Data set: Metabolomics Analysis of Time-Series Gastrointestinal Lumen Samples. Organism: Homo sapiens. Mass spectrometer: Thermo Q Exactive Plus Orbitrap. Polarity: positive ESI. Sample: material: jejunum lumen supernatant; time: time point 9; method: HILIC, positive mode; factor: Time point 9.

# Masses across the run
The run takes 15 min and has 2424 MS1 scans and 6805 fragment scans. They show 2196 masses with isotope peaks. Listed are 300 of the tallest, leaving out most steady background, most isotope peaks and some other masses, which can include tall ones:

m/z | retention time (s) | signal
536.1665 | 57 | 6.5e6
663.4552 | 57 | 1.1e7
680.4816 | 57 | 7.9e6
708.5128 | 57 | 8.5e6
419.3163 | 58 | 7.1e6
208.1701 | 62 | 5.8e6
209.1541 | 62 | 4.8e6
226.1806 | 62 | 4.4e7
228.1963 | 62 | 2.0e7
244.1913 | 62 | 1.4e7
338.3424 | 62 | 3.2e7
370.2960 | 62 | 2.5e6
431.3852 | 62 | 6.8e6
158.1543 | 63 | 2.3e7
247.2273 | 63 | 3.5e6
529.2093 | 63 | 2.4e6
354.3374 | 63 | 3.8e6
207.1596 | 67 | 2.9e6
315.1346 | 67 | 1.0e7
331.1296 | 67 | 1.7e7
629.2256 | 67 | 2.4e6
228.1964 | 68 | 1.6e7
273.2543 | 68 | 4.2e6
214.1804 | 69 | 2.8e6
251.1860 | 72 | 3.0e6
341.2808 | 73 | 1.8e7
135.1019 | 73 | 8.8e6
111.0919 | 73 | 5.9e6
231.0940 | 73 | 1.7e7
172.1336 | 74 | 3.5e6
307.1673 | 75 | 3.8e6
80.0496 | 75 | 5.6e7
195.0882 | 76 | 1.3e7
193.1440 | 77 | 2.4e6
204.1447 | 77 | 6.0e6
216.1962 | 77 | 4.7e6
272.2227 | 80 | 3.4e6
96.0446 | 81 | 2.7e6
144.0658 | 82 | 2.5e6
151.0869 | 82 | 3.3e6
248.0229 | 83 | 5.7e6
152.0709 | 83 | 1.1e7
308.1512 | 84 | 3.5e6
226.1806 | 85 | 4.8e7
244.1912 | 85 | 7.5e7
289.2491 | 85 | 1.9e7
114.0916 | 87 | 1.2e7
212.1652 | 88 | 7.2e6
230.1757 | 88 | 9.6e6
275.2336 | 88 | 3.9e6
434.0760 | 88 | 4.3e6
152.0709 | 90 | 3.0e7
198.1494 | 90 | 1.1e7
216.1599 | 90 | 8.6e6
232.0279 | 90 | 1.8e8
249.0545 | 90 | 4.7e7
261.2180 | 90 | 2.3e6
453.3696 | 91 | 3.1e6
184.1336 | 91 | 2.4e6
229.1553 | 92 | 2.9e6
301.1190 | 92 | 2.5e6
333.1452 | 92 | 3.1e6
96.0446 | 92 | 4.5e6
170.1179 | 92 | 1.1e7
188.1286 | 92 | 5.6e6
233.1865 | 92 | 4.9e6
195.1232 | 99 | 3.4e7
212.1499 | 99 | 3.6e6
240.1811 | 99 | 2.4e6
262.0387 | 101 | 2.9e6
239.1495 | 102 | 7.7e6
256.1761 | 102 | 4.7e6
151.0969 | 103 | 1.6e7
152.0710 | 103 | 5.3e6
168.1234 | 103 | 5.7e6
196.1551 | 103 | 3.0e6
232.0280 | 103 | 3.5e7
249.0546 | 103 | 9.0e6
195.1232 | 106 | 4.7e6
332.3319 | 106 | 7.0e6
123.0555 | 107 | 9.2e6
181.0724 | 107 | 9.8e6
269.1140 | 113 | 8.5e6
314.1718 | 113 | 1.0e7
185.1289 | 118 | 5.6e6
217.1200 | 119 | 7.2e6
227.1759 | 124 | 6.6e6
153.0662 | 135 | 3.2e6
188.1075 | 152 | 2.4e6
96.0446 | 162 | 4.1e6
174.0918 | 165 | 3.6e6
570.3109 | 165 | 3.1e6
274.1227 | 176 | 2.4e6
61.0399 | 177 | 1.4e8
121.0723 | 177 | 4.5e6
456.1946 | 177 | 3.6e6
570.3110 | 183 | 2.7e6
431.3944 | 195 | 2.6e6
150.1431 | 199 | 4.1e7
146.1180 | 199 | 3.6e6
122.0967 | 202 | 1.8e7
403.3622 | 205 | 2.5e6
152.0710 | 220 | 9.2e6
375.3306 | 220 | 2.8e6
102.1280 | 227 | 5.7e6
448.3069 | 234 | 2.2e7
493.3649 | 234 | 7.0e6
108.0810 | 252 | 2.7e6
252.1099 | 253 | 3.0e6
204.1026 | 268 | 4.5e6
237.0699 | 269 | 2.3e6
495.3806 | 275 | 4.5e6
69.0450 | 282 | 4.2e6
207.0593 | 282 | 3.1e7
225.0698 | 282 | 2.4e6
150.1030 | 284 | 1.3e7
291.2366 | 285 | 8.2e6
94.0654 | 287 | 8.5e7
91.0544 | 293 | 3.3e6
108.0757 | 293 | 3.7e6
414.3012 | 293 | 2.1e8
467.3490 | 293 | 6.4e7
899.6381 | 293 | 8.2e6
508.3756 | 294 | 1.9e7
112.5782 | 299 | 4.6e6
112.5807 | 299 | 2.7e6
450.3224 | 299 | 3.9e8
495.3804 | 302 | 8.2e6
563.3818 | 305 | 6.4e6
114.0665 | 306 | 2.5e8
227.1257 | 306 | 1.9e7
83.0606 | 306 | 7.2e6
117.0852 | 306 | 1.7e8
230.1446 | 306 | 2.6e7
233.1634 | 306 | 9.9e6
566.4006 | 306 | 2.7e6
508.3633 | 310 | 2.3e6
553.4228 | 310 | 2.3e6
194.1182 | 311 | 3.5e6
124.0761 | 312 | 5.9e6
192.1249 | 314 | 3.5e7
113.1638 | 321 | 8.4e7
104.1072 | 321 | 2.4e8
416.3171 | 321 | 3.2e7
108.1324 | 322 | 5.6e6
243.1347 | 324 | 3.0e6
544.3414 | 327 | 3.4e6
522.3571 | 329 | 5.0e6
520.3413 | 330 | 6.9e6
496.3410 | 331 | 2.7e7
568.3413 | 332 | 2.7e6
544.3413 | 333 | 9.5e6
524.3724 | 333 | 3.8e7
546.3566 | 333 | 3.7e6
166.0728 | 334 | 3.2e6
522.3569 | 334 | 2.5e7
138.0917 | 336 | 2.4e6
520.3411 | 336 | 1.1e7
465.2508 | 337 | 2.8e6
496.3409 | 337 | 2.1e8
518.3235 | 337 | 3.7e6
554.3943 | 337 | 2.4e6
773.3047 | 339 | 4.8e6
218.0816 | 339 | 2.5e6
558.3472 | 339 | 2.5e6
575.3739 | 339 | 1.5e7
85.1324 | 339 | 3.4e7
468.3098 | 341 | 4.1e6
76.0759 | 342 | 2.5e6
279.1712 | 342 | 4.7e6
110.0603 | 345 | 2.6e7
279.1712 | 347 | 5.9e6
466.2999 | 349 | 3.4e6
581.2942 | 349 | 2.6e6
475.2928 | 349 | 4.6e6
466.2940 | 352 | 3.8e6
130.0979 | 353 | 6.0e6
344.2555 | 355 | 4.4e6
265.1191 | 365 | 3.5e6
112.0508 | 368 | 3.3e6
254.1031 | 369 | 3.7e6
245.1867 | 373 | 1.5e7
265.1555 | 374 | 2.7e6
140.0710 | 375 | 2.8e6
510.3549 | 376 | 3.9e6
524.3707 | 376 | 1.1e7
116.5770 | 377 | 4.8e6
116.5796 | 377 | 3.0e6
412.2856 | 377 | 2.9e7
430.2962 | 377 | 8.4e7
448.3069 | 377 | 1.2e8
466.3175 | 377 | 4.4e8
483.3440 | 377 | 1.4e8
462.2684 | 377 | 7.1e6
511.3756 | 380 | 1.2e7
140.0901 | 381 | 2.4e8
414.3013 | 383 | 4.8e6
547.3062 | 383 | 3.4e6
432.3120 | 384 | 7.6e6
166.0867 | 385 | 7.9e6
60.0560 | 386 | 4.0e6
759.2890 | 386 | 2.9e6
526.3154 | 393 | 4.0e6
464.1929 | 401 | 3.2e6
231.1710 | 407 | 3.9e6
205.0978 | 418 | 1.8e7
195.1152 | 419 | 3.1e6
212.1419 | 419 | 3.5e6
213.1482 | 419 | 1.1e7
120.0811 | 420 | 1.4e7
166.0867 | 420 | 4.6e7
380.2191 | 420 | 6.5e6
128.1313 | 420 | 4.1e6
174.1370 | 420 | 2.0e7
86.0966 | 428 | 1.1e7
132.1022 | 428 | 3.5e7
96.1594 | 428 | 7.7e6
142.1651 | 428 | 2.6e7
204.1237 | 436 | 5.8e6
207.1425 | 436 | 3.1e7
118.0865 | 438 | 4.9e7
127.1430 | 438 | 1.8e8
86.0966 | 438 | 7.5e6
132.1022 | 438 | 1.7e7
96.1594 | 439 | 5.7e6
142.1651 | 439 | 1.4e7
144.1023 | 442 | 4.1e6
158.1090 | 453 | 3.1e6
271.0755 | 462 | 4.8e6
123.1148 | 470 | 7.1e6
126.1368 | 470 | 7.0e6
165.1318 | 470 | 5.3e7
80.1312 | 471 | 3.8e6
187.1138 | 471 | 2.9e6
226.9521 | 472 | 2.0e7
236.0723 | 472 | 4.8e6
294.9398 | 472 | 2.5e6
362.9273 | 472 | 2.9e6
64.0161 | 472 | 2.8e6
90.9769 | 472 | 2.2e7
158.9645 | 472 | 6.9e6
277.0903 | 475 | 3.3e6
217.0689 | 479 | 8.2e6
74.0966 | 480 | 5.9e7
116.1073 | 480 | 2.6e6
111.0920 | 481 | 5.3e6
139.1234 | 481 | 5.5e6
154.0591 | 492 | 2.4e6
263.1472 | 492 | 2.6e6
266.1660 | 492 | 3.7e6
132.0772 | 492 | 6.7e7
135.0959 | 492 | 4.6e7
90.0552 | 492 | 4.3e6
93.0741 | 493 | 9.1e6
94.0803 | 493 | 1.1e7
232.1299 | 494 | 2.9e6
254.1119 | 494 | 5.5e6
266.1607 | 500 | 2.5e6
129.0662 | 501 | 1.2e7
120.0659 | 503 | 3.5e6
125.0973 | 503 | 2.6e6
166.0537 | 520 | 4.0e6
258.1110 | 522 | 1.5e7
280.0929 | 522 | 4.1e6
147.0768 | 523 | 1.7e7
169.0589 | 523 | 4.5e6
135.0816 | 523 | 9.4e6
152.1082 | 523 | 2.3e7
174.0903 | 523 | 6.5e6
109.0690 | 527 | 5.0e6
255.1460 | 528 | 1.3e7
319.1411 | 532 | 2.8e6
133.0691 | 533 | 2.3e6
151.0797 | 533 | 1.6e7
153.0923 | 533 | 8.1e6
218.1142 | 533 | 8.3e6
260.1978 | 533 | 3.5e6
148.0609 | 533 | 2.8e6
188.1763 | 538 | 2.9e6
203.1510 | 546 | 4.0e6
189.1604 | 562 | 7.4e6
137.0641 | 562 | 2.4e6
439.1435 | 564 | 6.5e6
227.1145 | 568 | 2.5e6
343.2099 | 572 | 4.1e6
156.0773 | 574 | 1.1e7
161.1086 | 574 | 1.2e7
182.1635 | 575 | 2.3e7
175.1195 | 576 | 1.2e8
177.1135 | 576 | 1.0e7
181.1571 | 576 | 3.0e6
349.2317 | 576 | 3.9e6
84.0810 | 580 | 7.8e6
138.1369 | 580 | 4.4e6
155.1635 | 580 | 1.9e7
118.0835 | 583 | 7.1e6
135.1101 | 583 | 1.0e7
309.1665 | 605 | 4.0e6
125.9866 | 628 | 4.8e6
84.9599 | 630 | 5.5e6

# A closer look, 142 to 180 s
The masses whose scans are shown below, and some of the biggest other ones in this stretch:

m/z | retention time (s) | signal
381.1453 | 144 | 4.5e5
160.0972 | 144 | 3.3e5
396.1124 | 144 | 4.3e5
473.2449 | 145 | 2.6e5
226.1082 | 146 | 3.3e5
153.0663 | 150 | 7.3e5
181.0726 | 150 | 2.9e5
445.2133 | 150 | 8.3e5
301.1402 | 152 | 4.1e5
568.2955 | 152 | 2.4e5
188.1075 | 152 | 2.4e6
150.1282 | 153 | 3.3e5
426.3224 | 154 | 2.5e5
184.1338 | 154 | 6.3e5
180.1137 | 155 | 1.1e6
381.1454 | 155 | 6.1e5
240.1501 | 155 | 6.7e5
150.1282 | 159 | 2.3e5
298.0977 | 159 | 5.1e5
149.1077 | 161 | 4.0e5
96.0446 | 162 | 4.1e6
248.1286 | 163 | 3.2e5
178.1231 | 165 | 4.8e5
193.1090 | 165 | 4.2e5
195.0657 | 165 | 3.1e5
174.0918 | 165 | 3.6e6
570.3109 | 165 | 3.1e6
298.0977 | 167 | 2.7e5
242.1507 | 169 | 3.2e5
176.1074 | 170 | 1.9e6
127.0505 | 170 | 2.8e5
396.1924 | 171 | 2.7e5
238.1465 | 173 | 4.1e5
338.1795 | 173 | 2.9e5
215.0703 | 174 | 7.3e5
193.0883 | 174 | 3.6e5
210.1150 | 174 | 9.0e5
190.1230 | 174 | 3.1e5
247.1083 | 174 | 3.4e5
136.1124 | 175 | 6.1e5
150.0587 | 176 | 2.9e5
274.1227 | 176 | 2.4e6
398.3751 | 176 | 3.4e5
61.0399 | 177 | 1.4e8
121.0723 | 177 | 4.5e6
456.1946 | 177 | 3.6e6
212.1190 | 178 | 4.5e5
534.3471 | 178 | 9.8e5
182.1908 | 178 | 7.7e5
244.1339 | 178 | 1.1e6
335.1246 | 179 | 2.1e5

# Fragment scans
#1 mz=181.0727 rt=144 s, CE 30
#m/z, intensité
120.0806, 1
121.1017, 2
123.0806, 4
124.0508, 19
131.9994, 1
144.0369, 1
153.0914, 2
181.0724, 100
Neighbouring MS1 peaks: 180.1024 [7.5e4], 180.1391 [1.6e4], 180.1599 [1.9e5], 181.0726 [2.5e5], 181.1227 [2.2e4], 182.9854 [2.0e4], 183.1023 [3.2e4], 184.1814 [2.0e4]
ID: Tentatively Theophylline, Cn1c(=O)c2[nH]cnc2n(C)c1=O (C7H8N4O2, [M+H]+). Estimated probability 0.52.
Peaks:
124.0508 C5H6N3O+ (loss of C2H3NO)
181.0724 precursor
Possible structures for C7H8N4O2 [M+H]+ (probability):
Theophylline, Cn1c(=O)c2[nH]cnc2n(C)c1=O (52%)
Paraxanthine, Cn1c(O)nc2ncn(C)c2c1=O (9%)
CN1C(=O)CNC(=O)c2[nH]cnc21 (5%)
none of these (34%)

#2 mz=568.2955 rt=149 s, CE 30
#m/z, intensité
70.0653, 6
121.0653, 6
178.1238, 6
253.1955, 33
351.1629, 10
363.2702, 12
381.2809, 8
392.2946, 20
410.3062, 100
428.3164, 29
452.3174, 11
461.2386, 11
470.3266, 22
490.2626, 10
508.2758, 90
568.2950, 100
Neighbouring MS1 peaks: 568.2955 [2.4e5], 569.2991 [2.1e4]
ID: C29H46NO8S+; most likely C29H45NO8S as [M+H]+. No structure assigned. Estimated probability 0.86. Class: Steroids and steroid derivatives.
Peaks:
70.0653 C4H8N+
121.0653 C8H9O+
178.1238 C11H16NO+
253.1955 C19H25+
351.1629 C19H27O4S+
363.2702 C26H35O+
381.2809 C26H37O2+
392.2946 C27H38NO+
410.3062 C27H40NO2+
428.3164 C27H42NO3+
470.3266 C29H44NO4+ (loss of H2O4S)
490.2626 C27H40NO5S+ (loss of C2H6O3)
568.2950 precursor

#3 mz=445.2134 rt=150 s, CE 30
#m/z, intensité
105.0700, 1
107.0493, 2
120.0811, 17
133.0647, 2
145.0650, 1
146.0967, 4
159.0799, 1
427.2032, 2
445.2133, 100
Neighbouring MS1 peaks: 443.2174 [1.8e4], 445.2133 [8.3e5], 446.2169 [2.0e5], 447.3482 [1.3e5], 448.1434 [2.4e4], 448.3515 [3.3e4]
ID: Composition C27H29N2O4+; not identified further. Estimated probability 0.92.
Peaks:
107.0493 C7H7O+
120.0811 C8H10N+
133.0647 C9H9O+
145.0650 C10H9O+
146.0967 C10H12N+
427.2032 C27H27N2O3+ (loss of H2O)
445.2133 precursor

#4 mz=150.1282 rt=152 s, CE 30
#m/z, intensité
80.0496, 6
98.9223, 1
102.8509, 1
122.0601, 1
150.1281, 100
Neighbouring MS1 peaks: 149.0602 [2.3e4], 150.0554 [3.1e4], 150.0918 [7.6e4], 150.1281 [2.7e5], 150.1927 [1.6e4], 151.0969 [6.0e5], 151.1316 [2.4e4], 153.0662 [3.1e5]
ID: Composition C10H16N+; not identified further. Estimated probability 0.97.
Peaks:
80.0496 C5H6N+ (loss of C5H10)
150.1281 precursor

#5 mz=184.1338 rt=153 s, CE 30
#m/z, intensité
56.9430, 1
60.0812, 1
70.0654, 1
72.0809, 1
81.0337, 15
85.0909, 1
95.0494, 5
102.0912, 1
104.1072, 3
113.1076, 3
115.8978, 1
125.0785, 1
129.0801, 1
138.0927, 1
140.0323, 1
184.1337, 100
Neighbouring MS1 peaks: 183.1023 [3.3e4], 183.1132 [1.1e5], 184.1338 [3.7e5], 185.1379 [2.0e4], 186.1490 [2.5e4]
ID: C10H18NO2+; most likely C10H18NO2 as [M]+. No structure assigned. Estimated probability 0.76.
Peaks:
60.0812 C3H10N+
72.0809 C4H10N+
81.0337 C5H5O+
95.0494 C6H7O+ (loss of C4H11NO)
102.0912 C5H12NO+ (loss of C5H6O)
104.1072 C5H14NO+ (loss of C5H4O)
184.1337 precursor
Possible structures for C10H18NO2 [M]+ (probability):
C[N+](C)(C)CCOCc1ccco1 (in silico) (20%)
none of these (80%)

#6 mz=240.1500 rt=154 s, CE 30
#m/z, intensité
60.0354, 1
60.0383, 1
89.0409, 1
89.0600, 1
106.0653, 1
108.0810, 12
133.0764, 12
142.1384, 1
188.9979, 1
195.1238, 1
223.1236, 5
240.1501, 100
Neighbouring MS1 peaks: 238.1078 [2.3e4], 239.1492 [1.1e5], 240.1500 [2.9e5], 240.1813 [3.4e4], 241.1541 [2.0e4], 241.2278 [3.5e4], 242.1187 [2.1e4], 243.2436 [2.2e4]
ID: C15H17N3, seen as [M+H]+; assigned to Ditolylguanidine, Cc1ccccc1N=C(N)Nc1ccccc1C. Estimated probability 0.94. Class: Benzene and substituted derivatives.
Peaks:
106.0653 C7H8N+
108.0810 C7H10N+
133.0764 C8H9N2+
223.1236 C15H15N2+ (loss of NH3)
240.1501 precursor
Possible structures for C15H17N3 [M+H]+ (probability):
Ditolylguanidine, Cc1ccccc1N=C(N)Nc1ccccc1C (94%)
none of these (6%)

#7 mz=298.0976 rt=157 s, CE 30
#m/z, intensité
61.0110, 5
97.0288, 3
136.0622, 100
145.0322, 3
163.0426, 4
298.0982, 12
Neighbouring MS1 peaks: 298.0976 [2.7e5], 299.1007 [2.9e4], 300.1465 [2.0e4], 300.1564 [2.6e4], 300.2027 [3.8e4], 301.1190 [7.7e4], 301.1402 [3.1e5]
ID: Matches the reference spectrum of 5'-methylthioadenosine. Formula C11H15N5O3S, ion [M+H]+, structure CSCC1OC(n2cnc3c(N)ncnc32)C(O)C1O. Belongs to 5-deoxyribonucleosides.
Peaks:
61.0110 C2H5S+
97.0288 C5H5O2+
136.0622 C5H6N5+ protonated adenine
145.0322 C6H9O2S+
163.0426 C6H11O3S+
298.0982 precursor

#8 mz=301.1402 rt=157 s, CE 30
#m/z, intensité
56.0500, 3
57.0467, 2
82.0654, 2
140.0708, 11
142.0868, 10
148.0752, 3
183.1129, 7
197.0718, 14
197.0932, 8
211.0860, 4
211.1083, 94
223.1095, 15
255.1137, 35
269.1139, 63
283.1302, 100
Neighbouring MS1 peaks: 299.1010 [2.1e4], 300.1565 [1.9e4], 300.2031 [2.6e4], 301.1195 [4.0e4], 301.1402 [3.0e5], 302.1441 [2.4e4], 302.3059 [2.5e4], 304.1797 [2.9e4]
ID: Composition C13H21N2O6+; not identified further. Estimated probability 0.99.
Peaks:
140.0708 C7H10NO2+
142.0868 C7H12NO2+
183.1129 C9H15N2O2+
197.0718 C12H9N2O+
197.0932 C9H13N2O3+
211.1083 C10H15N2O3+ (loss of C3H6O3)
269.1139 C12H17N2O5+ (loss of CH4O)
283.1302 C13H19N2O5+ (loss of H2O)

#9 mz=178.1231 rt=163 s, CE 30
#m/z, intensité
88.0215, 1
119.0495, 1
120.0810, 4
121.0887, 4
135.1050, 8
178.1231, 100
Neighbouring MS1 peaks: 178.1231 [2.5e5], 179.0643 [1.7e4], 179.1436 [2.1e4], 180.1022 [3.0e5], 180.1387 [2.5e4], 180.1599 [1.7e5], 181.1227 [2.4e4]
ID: Composition C11H16NO+; not identified further. Estimated probability 1.00.
Peaks:
119.0495 C8H7O+ (loss of C3H9N)
120.0810 C8H10N+ (loss of C3H6O)
121.0887 C8H11N+•
135.1050 C9H13N+•
178.1231 precursor
Possible structures (probability):
dimethyl-(2-oxopropyl)-phenylazanium, CC(=O)C[N+](C)(C)c1ccccc1 as [M]+ (36%)
(4-acetylphenyl)-trimethylazanium, CC(=O)c1ccc([N+](C)(C)C)cc1 as [M]+ (15%)
(3-acetylphenyl)-trimethylazanium, CC(=O)c1cccc([N+](C)(C)C)c1 as [M]+ (5%)
CC(=O)c1c(C)c(C)n2c1CCC2 as [M+H]+ (3%)
none of these (41%)

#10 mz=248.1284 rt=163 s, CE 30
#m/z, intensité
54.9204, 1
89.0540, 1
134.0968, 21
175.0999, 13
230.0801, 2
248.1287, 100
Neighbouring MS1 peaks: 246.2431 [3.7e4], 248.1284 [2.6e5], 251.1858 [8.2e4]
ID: C14H18NO3+; most likely C14H17NO3 as [M+H]+. No structure assigned. A better scan would help confirm this. Estimated probability 0.80.
Peaks:
134.0968 C9H12N+
175.0999 C11H13NO+•
248.1287 precursor

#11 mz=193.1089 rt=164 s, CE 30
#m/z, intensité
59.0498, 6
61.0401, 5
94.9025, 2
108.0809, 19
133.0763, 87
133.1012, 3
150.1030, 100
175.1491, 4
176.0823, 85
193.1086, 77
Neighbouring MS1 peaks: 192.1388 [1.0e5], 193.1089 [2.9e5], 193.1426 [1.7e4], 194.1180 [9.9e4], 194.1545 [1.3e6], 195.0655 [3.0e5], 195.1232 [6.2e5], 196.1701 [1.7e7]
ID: C9H13N4O+; most likely C9H12N4O as [M+H]+. No structure assigned. Estimated probability 0.95. Class: Benzene and substituted derivatives.
Peaks:
59.0498 C3H7O+
108.0809 C7H10N+ (loss of C2H3N3O)
133.0763 C8H9N2+ (loss of CH4N2O)
150.1030 C8H12N3+ (loss of HNCO)
176.0823 C9H10N3O+ (loss of NH3)
193.1086 precursor
Possible structures for C9H12N4O [M+H]+ (probability):
[N'-(4-methylphenyl)carbamimidoyl]urea, Cc1ccc(N=C(N)NC(N)=O)cc1 (24%)
[N'-(2-methylphenyl)carbamimidoyl]urea, Cc1ccccc1N=C(N)NC(N)=O (8%)
none of these (68%)

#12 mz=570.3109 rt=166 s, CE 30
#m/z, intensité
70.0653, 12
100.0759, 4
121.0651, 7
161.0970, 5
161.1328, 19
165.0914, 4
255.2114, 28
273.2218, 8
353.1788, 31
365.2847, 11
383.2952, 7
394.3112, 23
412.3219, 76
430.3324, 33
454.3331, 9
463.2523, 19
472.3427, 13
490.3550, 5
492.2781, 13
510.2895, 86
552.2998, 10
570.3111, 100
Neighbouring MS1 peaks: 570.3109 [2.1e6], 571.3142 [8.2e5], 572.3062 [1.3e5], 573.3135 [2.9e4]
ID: C29H48NO8S+; most likely C29H47NO8S as [M+H]+. No structure assigned. Estimated probability 0.96. Class: Steroids and steroid derivatives.
Peaks:
70.0653 C4H8N+
100.0759 C5H10NO+
121.0651 C8H9O+
161.0970 C11H13O+
161.1328 C12H17+
165.0914 C10H13O2+
255.2114 C19H27+
273.2218 C19H29O+
353.1788 C19H29O4S+
365.2847 C26H37O+
383.2952 C26H39O2+
394.3112 C27H40NO+
412.3219 C27H42NO2+
430.3324 C27H44NO3+
463.2523 C26H39O5S+
472.3427 C29H46NO4+ (loss of H2O4S)
490.3550 C29H48NO5+ (loss of SO3)
492.2781 C27H42NO5S+ (loss of C2H6O3)
510.2895 C27H44NO6S+ (loss of C2H4O2)
552.2998 C29H46NO7S+ (loss of H2O)
570.3111 precursor

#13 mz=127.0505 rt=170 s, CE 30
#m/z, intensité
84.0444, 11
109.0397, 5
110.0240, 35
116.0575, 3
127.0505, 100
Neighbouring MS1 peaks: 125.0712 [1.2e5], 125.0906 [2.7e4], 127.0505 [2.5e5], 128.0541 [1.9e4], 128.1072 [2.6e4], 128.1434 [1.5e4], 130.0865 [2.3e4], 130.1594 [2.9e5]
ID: C5H7N2O2+; most likely C5H6N2O2 as [M+H]+. No structure assigned. Estimated probability 1.00. Class: Diazines.
Peaks:
84.0444 C4H6NO+ (loss of HNCO)
109.0397 C5H5N2O+ (loss of H2O)
110.0240 C5H4NO2+ (loss of NH3)
127.0505 precursor
Possible structures for C5H6N2O2 [M+H]+ (probability):
Thymine, Cc1cnc(O)nc1O (32%)
6-methyl-1H-pyrimidine-2,4-dione, Cc1cc(=O)[nH]c(=O)[nH]1 (7%)
none of these (61%)

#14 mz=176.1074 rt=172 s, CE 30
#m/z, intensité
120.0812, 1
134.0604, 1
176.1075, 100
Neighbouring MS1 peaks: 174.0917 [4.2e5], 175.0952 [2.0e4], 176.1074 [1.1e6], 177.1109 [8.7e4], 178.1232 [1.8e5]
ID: Composition C11H14NO+; not identified further. Estimated probability 1.00.
Peaks:
120.0812 C8H10N+ (loss of C3H4O)
134.0604 C8H8NO+ (loss of C3H6)
176.1075 precursor

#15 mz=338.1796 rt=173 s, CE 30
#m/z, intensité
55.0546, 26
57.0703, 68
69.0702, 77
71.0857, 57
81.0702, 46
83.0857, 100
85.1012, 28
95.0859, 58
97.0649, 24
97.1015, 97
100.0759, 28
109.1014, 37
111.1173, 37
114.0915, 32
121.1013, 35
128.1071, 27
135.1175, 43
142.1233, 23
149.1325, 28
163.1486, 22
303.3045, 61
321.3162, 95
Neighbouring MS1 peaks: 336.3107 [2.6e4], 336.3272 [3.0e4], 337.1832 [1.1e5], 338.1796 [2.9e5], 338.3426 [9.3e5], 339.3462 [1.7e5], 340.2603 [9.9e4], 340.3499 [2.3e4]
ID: Tentative composition C18H28NO3S+. This spectrum alone may not be enough to confirm it. Estimated probability 0.72. The spectrum may be mixed.
Peaks:
55.0546 C4H7+
57.0703 C4H9+
69.0702 C5H9+
71.0857 C5H11+
81.0702 C6H9+
83.0857 C6H11+
85.1012 C6H13+
95.0859 C7H11+
97.0649 C6H9O+
97.1015 C7H13+
100.0759 C5H10NO+
109.1014 C8H13+
111.1173 C8H15+
114.0915 C6H12NO+
121.1013 C9H13+
128.1071 C7H14NO+
135.1175 C10H15+
142.1233 C8H16NO+
149.1325 C11H17+
163.1486 C12H19+

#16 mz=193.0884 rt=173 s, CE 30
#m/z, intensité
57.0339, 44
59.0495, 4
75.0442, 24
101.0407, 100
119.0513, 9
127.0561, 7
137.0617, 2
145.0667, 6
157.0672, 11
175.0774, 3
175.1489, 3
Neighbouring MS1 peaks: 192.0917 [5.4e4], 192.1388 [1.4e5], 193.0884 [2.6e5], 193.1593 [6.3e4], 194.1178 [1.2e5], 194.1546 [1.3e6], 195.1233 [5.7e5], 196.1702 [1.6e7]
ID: Neutral losses: 2 H2O to 157.0672. Fragments with one fitting formula: 75.0442 C3H7O2+, 57.0339 C3H5O+.

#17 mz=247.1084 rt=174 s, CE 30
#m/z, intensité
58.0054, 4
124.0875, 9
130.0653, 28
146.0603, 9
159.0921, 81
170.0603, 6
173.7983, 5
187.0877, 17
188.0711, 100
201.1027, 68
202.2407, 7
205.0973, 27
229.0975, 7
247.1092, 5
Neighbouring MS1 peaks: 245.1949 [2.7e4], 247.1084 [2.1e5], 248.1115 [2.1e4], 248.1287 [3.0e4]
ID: Neutral formula C13H14N2O3 ([M+H]+); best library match N-Acetyltryptophan, SMILES CC(O)=NC(Cc1c[nH]c2ccccc12)C(=O)O. Compound class: Organic acids and derivatives > Carboxylic acids and derivatives.
Peaks:
130.0653 C9H8N+ indolylmethyl (quinolinium)
146.0603 C9H8NO+
159.0921 C10H11N2+ tryptophan immonium
170.0603 C11H8NO+ (loss of C2H7NO2)
187.0877 C11H11N2O+ (loss of C2H4O2)
188.0711 C11H10NO2+ (loss of C2H5NO)
201.1027 C12H13N2O+ (loss of CH2O2)
205.0973 C11H13N2O2+ (loss of C2H2O)
229.0975 C13H13N2O2+ (loss of H2O)
247.1092 precursor

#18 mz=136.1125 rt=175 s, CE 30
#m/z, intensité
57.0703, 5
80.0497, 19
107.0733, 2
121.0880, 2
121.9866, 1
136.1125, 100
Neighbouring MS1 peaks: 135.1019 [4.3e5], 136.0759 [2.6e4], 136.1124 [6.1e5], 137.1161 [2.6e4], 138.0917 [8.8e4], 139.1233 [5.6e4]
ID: Composition C9H14N+; not identified further. Estimated probability 0.99.
Peaks:
57.0703 C4H9+ (loss of C5H5N)
80.0497 C5H6N+ (loss of C4H8)
107.0733 C7H9N+•
136.1125 precursor

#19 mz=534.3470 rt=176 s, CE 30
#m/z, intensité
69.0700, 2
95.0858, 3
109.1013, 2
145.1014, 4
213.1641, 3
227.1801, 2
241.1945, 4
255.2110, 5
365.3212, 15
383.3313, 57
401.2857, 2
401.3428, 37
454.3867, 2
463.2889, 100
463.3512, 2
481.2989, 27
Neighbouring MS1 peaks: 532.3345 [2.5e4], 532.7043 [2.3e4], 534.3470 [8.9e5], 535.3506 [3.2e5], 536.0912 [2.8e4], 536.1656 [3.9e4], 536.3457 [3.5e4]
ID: C27H52NO7S+; most likely C27H48O7S as [M+NH4]+. No structure assigned. Estimated probability 0.96. Class: Steroids and steroid derivatives.
Peaks:
145.1014 C11H13+
255.2110 C19H27+
463.2889 C27H43O4S+
481.2989 C27H45O5S+ (loss of 2 H2O + NH3)

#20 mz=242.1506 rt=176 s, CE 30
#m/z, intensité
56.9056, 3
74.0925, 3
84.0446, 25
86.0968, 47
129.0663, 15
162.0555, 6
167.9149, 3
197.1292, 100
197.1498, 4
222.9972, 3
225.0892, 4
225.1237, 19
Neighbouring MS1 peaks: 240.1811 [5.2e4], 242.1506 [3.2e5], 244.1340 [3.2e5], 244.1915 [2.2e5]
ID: [M+H]+ of C11H19N3O3; a weak lead is CC(C)CC1NC(=O)C(CCC(N)=O)NC1=O or something close to it. Estimated probability 0.62. Class: Carboxylic acids and derivatives.
Peaks:
84.0446 C4H6NO+
86.0968 C5H12N+
129.0663 C5H9N2O2+
197.1292 C10H17N2O2+ (loss of CH3NO)
225.1237 C11H17N2O3+ (loss of NH3)

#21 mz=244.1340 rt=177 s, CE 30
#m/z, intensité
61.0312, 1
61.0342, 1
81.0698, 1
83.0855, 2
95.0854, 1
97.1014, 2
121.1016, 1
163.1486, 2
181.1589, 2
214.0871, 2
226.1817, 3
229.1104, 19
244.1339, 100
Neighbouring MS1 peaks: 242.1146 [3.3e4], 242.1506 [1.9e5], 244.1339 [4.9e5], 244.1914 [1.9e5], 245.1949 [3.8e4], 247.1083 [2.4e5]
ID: Tentative composition C15H18NO2+. Estimated probability 0.79.
Peaks:
81.0698 C6H9+
83.0855 C6H11+
97.1014 C7H13+
214.0871 C13H12NO2+ (loss of C2H6)
229.1104 C14H15NO2+•
244.1339 precursor

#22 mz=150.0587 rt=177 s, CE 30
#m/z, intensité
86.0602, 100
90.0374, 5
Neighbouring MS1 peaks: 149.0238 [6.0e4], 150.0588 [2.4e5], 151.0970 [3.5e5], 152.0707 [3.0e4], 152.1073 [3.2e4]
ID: C5H12NO2S+; most likely C5H11NO2S as [M+H]+. No structure assigned. Estimated probability 0.99.
Peaks:
86.0602 C4H8NO+ (loss of CH4OS)
90.0374 C3H8NS+ (loss of C2H4O2)

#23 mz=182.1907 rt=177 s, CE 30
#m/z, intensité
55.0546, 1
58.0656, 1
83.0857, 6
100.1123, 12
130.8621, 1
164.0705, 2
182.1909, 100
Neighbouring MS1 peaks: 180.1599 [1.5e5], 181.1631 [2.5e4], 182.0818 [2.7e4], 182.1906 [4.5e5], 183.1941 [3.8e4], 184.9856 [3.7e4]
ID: Composition C12H24N+; not identified further. Estimated probability 1.00.
Peaks:
55.0546 C4H7+
58.0656 C3H8N+
83.0857 C6H11+ (loss of C6H13N)
100.1123 C6H14N+ (loss of C6H10)
182.1909 precursor

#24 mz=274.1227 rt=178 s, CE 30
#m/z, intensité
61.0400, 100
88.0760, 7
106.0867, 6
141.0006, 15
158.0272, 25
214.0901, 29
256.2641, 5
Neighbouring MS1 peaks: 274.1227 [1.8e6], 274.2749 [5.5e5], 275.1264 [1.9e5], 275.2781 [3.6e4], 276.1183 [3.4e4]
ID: Ion C11H20N3O3S+; neutral C11H19N3O3S, RDBE 4; structure open.
Peaks:
88.0760 C4H10NO+
106.0867 C4H12NO2+
141.0006 C6H5O2S+
158.0272 C6H8NO2S+
214.0901 C10H16NO2S+ (loss of CH4N2O)

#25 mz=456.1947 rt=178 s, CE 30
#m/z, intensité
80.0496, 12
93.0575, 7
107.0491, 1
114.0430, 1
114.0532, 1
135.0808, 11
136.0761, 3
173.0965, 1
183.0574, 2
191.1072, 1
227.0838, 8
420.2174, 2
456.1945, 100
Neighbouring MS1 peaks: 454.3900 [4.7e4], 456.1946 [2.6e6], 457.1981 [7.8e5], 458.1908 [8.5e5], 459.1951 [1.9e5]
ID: Neutral losses: HCl to 420.2174. Fragments with one fitting formula: 136.0761 C8H10NO+, 135.0808 C9H11O+, 107.0491 C7H7O+, 80.0496 C5H6N+. Candidate ion formulas, none certain: C26H31ClNO4+ 0.35.

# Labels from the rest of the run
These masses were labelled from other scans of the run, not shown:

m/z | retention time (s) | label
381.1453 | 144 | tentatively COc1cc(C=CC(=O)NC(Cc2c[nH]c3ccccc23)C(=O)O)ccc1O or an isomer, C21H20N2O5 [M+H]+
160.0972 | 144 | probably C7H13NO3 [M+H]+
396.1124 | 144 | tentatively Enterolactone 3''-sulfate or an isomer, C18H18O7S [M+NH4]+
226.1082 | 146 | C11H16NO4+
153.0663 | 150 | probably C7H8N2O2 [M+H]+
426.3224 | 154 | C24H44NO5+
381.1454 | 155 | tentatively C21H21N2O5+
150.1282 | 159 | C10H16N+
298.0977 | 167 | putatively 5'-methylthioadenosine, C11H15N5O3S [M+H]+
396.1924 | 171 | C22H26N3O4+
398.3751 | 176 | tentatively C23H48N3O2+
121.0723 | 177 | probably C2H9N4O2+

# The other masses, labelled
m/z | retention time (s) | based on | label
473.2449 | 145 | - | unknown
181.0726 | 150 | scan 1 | tentatively Theophylline, C7H8N4O2 [M+H]+
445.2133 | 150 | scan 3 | C27H29N2O4+
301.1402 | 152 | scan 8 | C13H21N2O6+
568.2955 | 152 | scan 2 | probably C29H45NO8S [M+H]+
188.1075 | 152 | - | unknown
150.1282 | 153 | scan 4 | C10H16N+
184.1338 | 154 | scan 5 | probably C10H18NO2 [M]+
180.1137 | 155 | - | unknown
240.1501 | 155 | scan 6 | Ditolylguanidine, C15H17N3 [M+H]+, usually a lab contaminant
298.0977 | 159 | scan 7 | putatively 5'-methylthioadenosine, C11H15N5O3S [M+H]+
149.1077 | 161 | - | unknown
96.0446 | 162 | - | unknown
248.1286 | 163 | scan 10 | probably C14H17NO3 [M+H]+
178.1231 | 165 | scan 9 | C11H16NO+
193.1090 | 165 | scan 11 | probably C9H12N4O [M+H]+
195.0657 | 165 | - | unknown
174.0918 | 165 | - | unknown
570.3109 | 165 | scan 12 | probably C29H47NO8S [M+H]+
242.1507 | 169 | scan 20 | tentatively CC(C)CC1NC(=O)C(CCC(N)=O)NC1=O or an isomer, C11H19N3O3 [M+H]+
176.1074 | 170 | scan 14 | C11H14NO+
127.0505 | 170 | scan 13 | probably C5H6N2O2 [M+H]+
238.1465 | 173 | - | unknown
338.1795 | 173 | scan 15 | tentatively C18H28NO3S+ (the spectrum may be mixed)
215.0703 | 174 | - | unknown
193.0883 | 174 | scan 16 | unknown
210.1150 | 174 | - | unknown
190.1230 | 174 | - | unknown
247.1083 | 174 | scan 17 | putatively N-Acetyltryptophan, C13H14N2O3 [M+H]+
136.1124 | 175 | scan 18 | C9H14N+
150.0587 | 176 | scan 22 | probably C5H11NO2S [M+H]+
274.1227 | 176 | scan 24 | C11H20N3O3S+
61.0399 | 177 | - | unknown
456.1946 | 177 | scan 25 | unknown
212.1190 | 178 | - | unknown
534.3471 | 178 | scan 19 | probably C27H48O7S [M+NH4]+
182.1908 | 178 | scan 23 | C12H24N+
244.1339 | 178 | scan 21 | tentatively C15H18NO2+
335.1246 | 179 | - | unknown